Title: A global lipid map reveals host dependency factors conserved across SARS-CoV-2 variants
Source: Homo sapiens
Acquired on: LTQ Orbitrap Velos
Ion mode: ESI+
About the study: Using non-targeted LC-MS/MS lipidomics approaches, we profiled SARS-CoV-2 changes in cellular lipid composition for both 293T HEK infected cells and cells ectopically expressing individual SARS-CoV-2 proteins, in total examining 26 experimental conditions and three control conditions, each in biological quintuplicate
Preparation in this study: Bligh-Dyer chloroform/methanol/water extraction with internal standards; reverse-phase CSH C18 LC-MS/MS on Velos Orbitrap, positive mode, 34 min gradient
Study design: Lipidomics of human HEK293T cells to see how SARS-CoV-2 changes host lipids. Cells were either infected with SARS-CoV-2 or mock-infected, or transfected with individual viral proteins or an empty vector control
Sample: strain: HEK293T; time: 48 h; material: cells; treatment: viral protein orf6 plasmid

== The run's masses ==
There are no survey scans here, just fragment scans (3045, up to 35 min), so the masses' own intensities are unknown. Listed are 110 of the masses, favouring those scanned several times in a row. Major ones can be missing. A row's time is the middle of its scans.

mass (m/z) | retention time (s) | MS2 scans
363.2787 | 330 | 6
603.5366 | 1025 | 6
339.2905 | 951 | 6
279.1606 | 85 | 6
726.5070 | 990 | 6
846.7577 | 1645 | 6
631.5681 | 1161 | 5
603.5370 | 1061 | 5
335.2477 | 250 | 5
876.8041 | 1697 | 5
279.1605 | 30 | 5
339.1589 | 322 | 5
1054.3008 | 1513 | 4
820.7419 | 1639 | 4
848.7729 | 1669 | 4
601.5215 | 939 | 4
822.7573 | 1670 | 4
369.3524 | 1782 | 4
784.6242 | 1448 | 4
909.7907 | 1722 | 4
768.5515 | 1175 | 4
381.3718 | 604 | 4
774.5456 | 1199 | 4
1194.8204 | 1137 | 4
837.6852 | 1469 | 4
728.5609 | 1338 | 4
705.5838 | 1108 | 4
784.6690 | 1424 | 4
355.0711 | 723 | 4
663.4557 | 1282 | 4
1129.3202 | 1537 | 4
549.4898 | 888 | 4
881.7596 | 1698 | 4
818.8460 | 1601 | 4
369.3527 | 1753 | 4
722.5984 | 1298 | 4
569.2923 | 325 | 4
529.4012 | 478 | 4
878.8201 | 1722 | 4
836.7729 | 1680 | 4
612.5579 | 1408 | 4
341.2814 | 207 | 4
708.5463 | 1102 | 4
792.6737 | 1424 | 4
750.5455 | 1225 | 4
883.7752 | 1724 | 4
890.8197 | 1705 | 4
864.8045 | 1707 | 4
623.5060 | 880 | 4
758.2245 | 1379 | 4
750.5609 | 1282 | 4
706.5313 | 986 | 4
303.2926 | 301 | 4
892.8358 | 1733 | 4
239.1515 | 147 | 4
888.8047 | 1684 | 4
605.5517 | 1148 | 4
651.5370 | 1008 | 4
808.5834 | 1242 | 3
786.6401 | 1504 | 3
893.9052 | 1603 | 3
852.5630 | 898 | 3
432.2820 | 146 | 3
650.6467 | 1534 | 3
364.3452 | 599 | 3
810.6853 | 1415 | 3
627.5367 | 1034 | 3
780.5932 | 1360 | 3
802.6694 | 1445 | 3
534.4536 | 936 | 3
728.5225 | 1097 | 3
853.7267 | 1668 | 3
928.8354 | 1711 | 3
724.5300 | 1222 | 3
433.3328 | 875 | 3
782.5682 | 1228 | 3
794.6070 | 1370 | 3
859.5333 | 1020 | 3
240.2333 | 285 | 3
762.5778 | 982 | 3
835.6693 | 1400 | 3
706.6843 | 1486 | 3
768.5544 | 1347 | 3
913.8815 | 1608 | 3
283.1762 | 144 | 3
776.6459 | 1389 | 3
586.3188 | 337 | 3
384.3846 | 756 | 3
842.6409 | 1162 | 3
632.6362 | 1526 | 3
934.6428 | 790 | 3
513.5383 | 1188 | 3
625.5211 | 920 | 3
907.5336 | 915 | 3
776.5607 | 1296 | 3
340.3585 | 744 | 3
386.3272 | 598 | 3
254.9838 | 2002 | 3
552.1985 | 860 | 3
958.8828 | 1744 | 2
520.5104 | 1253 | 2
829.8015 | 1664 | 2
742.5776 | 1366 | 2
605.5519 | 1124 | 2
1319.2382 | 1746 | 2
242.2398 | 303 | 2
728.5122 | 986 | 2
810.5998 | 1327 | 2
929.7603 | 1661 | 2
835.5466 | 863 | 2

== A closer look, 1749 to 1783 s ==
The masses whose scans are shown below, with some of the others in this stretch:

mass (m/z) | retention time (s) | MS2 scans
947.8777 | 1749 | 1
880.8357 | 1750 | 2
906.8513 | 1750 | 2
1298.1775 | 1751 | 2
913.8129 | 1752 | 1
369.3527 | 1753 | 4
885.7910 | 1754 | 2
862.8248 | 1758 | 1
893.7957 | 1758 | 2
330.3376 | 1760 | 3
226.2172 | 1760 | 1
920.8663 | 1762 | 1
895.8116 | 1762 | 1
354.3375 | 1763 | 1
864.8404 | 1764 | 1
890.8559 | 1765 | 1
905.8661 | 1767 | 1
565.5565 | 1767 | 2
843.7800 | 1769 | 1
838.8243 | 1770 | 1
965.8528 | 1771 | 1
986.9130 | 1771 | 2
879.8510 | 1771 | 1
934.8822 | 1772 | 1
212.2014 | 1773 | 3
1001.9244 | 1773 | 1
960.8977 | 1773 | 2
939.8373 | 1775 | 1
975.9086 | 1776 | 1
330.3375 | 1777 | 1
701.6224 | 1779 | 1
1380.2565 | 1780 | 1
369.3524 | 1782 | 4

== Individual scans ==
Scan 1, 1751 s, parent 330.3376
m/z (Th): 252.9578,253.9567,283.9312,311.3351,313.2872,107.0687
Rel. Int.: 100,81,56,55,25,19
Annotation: Ion C20H44NO2+, likely [M+NH4]+ of C20H40O2; structure open. Much of the strong signal is not assigned to this ion.

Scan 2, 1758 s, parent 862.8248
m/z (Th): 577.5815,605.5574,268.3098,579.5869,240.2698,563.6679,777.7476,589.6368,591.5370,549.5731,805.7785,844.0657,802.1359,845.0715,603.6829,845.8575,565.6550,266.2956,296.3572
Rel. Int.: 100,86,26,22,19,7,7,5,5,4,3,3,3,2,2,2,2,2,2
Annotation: Ion formula probably C55H108NO5+.

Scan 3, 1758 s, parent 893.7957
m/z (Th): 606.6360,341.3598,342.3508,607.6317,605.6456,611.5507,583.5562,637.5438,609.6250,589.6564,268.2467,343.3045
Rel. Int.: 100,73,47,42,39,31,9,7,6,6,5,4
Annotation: Ion formula probably C57H106NaO5+. Another ion of the same compound would help confirm this.

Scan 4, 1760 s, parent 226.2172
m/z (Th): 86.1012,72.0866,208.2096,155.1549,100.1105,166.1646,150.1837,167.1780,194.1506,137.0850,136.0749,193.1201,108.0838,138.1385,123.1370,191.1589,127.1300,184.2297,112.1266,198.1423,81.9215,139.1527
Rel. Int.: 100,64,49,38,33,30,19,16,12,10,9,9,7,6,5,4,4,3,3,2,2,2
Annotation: Ion formula probably C14H28NO+. Much of the strong signal is not assigned to this ion.

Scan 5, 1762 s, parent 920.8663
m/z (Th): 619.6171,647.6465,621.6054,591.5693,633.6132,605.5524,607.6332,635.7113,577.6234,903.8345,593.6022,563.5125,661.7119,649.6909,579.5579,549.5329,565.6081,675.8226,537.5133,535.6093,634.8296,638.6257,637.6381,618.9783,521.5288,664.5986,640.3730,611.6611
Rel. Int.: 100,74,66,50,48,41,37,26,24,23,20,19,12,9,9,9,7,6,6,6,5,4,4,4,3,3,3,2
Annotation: Composition C58H114NO6+; not identified further.

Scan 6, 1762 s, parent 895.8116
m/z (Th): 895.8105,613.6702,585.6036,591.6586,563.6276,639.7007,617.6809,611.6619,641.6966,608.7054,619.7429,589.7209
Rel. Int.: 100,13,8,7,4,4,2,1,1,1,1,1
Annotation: Ion formula probably C57H108NaO5+. Another ion of the same compound would help confirm this.

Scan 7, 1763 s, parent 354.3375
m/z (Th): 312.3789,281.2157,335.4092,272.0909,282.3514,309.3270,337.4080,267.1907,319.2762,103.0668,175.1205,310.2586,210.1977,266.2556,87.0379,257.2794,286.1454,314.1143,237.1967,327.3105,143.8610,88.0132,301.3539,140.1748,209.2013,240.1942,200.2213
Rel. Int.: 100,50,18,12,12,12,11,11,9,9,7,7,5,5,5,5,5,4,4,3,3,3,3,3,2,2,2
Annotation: Ion formula probably C22H44NO2+. A better scan would help confirm this. Much of the strong signal is not assigned to this ion.

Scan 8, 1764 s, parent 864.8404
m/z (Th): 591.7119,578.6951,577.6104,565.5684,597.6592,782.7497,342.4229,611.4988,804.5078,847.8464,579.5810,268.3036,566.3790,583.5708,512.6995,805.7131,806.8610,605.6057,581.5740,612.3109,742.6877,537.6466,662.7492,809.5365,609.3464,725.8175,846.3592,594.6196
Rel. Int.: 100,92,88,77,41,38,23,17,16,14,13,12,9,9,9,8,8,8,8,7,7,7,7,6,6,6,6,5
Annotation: Ion formula probably C55H110NO5+.

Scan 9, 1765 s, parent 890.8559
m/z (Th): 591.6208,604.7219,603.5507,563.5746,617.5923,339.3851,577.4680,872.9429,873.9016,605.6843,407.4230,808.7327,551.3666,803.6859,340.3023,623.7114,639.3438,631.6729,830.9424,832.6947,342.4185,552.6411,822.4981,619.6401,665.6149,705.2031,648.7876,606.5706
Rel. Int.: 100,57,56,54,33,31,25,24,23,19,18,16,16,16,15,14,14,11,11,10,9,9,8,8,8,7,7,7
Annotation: Ion formula probably C57H112NO5+.

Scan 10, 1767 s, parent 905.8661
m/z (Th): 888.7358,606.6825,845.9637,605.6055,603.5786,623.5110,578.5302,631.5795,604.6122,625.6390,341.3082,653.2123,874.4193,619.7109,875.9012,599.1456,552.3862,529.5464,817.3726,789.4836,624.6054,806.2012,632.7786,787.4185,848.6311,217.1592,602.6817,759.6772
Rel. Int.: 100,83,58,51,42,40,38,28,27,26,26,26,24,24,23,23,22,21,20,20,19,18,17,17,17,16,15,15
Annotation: Ion formula probably C57H113N2O5+. Another ion of the same compound would help confirm this.

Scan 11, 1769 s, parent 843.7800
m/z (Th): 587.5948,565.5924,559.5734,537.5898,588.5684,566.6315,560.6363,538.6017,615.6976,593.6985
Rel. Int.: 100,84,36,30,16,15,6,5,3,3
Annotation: Ion formula probably C53H104NaO5+. Another ion of the same compound would help confirm this.

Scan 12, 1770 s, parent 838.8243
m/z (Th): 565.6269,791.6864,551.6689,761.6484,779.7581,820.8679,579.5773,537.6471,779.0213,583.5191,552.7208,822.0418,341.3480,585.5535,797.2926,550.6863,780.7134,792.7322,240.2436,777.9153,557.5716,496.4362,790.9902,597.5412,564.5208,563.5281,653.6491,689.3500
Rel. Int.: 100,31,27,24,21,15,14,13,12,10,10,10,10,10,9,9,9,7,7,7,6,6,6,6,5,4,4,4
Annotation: Ion formula probably C53H108NO5+. A better scan would help confirm this.

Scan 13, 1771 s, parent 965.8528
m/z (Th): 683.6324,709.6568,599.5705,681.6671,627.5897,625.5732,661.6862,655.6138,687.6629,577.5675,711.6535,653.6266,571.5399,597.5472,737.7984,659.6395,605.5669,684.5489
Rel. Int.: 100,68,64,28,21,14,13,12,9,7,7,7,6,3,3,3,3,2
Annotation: Ion formula probably C61H114NaO6+. A better scan would help confirm this.

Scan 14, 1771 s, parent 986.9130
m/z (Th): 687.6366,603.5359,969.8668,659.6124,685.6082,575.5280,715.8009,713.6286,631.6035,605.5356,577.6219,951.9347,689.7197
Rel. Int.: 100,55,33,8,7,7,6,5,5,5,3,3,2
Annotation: Composition C63H120NO6+; not identified further.

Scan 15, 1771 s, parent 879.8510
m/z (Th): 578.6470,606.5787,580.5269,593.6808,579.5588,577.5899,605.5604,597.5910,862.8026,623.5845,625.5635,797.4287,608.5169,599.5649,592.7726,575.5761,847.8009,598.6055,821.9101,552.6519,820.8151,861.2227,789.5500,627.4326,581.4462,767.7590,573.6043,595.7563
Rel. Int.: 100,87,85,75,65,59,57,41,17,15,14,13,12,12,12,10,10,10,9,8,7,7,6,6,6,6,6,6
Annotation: Ion formula probably C55H111N2O5+. Another ion of the same compound would help confirm this.

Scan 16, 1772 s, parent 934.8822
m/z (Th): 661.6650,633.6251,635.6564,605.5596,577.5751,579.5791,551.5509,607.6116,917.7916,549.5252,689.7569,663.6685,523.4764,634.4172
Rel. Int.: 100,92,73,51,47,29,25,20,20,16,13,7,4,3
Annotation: Composition C59H116NO6+; not identified further.

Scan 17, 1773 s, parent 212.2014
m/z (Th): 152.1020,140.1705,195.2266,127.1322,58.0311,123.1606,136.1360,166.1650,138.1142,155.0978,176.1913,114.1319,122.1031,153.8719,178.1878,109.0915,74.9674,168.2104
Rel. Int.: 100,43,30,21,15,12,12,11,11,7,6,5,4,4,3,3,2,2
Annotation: Ion formula probably C13H26NO+. Much of the strong signal is not assigned to this ion.

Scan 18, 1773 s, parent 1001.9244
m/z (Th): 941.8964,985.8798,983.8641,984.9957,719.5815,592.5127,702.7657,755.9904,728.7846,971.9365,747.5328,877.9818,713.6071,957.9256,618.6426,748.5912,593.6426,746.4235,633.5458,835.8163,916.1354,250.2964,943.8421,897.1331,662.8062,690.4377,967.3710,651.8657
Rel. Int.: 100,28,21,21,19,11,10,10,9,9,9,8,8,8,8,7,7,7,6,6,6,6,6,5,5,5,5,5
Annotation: Ion formula probably C63H121N2O6+. Another ion of the same compound would help confirm this.

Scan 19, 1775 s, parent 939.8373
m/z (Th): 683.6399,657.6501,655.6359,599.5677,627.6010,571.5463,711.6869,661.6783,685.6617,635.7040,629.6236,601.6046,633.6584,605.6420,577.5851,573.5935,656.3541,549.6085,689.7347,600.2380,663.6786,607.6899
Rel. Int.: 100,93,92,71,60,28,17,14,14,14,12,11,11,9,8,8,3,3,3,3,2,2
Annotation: Ion formula probably C61H111O6+. A better scan would help confirm this.

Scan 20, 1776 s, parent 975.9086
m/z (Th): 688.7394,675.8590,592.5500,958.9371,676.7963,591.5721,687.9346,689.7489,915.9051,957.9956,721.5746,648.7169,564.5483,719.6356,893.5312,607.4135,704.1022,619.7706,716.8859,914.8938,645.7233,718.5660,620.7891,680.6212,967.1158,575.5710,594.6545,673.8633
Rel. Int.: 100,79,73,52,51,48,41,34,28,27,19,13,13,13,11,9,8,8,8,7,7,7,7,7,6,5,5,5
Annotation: Ion formula probably C61H119N2O6+. Another ion of the same compound would help confirm this.

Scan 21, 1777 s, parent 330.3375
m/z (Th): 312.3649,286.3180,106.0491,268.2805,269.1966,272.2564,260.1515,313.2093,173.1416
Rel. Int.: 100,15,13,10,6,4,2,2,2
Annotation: Ion formula probably C20H44NO2+. Much of the strong signal is not assigned to this ion.

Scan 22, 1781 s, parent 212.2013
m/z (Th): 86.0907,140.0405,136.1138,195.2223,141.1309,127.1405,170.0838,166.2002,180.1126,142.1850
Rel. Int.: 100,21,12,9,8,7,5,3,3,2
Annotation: Ion formula probably C13H26NO+. A better scan would help confirm this. Much of the strong signal is not assigned to this ion.

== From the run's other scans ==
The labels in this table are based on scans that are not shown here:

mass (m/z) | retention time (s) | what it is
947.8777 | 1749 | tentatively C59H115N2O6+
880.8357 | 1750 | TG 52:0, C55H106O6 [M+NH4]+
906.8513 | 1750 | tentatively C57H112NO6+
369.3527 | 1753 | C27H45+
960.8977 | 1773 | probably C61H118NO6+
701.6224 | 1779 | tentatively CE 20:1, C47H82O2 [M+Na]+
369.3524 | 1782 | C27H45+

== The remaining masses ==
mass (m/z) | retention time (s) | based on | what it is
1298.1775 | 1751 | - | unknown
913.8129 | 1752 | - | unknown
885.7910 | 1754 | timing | probably [M+Na]+ of the molecule that gives 880.8357 (TG 52:0)
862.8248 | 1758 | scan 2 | tentatively C55H108NO5+
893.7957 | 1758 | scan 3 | tentatively C57H106NaO5+
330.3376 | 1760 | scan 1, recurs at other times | probably C20H40O2 [M+NH4]+ (the spectrum may be mixed) (perhaps background, or a peak's tail)
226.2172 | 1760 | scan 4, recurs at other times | tentatively C14H28NO+ (the spectrum may be mixed) (perhaps background, or a peak's tail)
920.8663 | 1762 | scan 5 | probably C58H114NO6+
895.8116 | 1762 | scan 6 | tentatively C57H108NaO5+
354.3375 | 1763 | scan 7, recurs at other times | tentatively C22H44NO2+ (the spectrum may be mixed) (perhaps background, or a peak's tail)
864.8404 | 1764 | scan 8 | tentatively C55H110NO5+
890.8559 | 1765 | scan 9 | tentatively C57H112NO5+
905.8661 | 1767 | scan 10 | tentatively C57H113N2O5+
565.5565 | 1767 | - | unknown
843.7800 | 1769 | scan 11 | tentatively C53H104NaO5+
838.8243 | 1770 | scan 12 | tentatively C53H108NO5+
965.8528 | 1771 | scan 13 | tentatively C61H114NaO6+
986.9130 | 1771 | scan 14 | probably C63H120NO6+
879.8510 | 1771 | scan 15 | tentatively C55H111N2O5+
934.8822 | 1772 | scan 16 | probably C59H116NO6+
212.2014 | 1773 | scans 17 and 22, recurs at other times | tentatively C13H26NO+ (the spectrum may be mixed) (perhaps background, or a peak's tail)
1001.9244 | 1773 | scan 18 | tentatively C63H121N2O6+
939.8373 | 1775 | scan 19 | tentatively C61H111O6+
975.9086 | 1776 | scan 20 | tentatively C61H119N2O6+
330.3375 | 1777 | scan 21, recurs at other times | tentatively C20H44NO2+ (the spectrum may be mixed) (perhaps background, or a peak's tail)
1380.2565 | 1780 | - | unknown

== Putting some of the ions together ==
- At 1750 s, 2 masses probably come from one molecule, TG 52:0 (C55H106O6): 880.8357 [M+NH4]+ and 885.7910 [M+Na]+.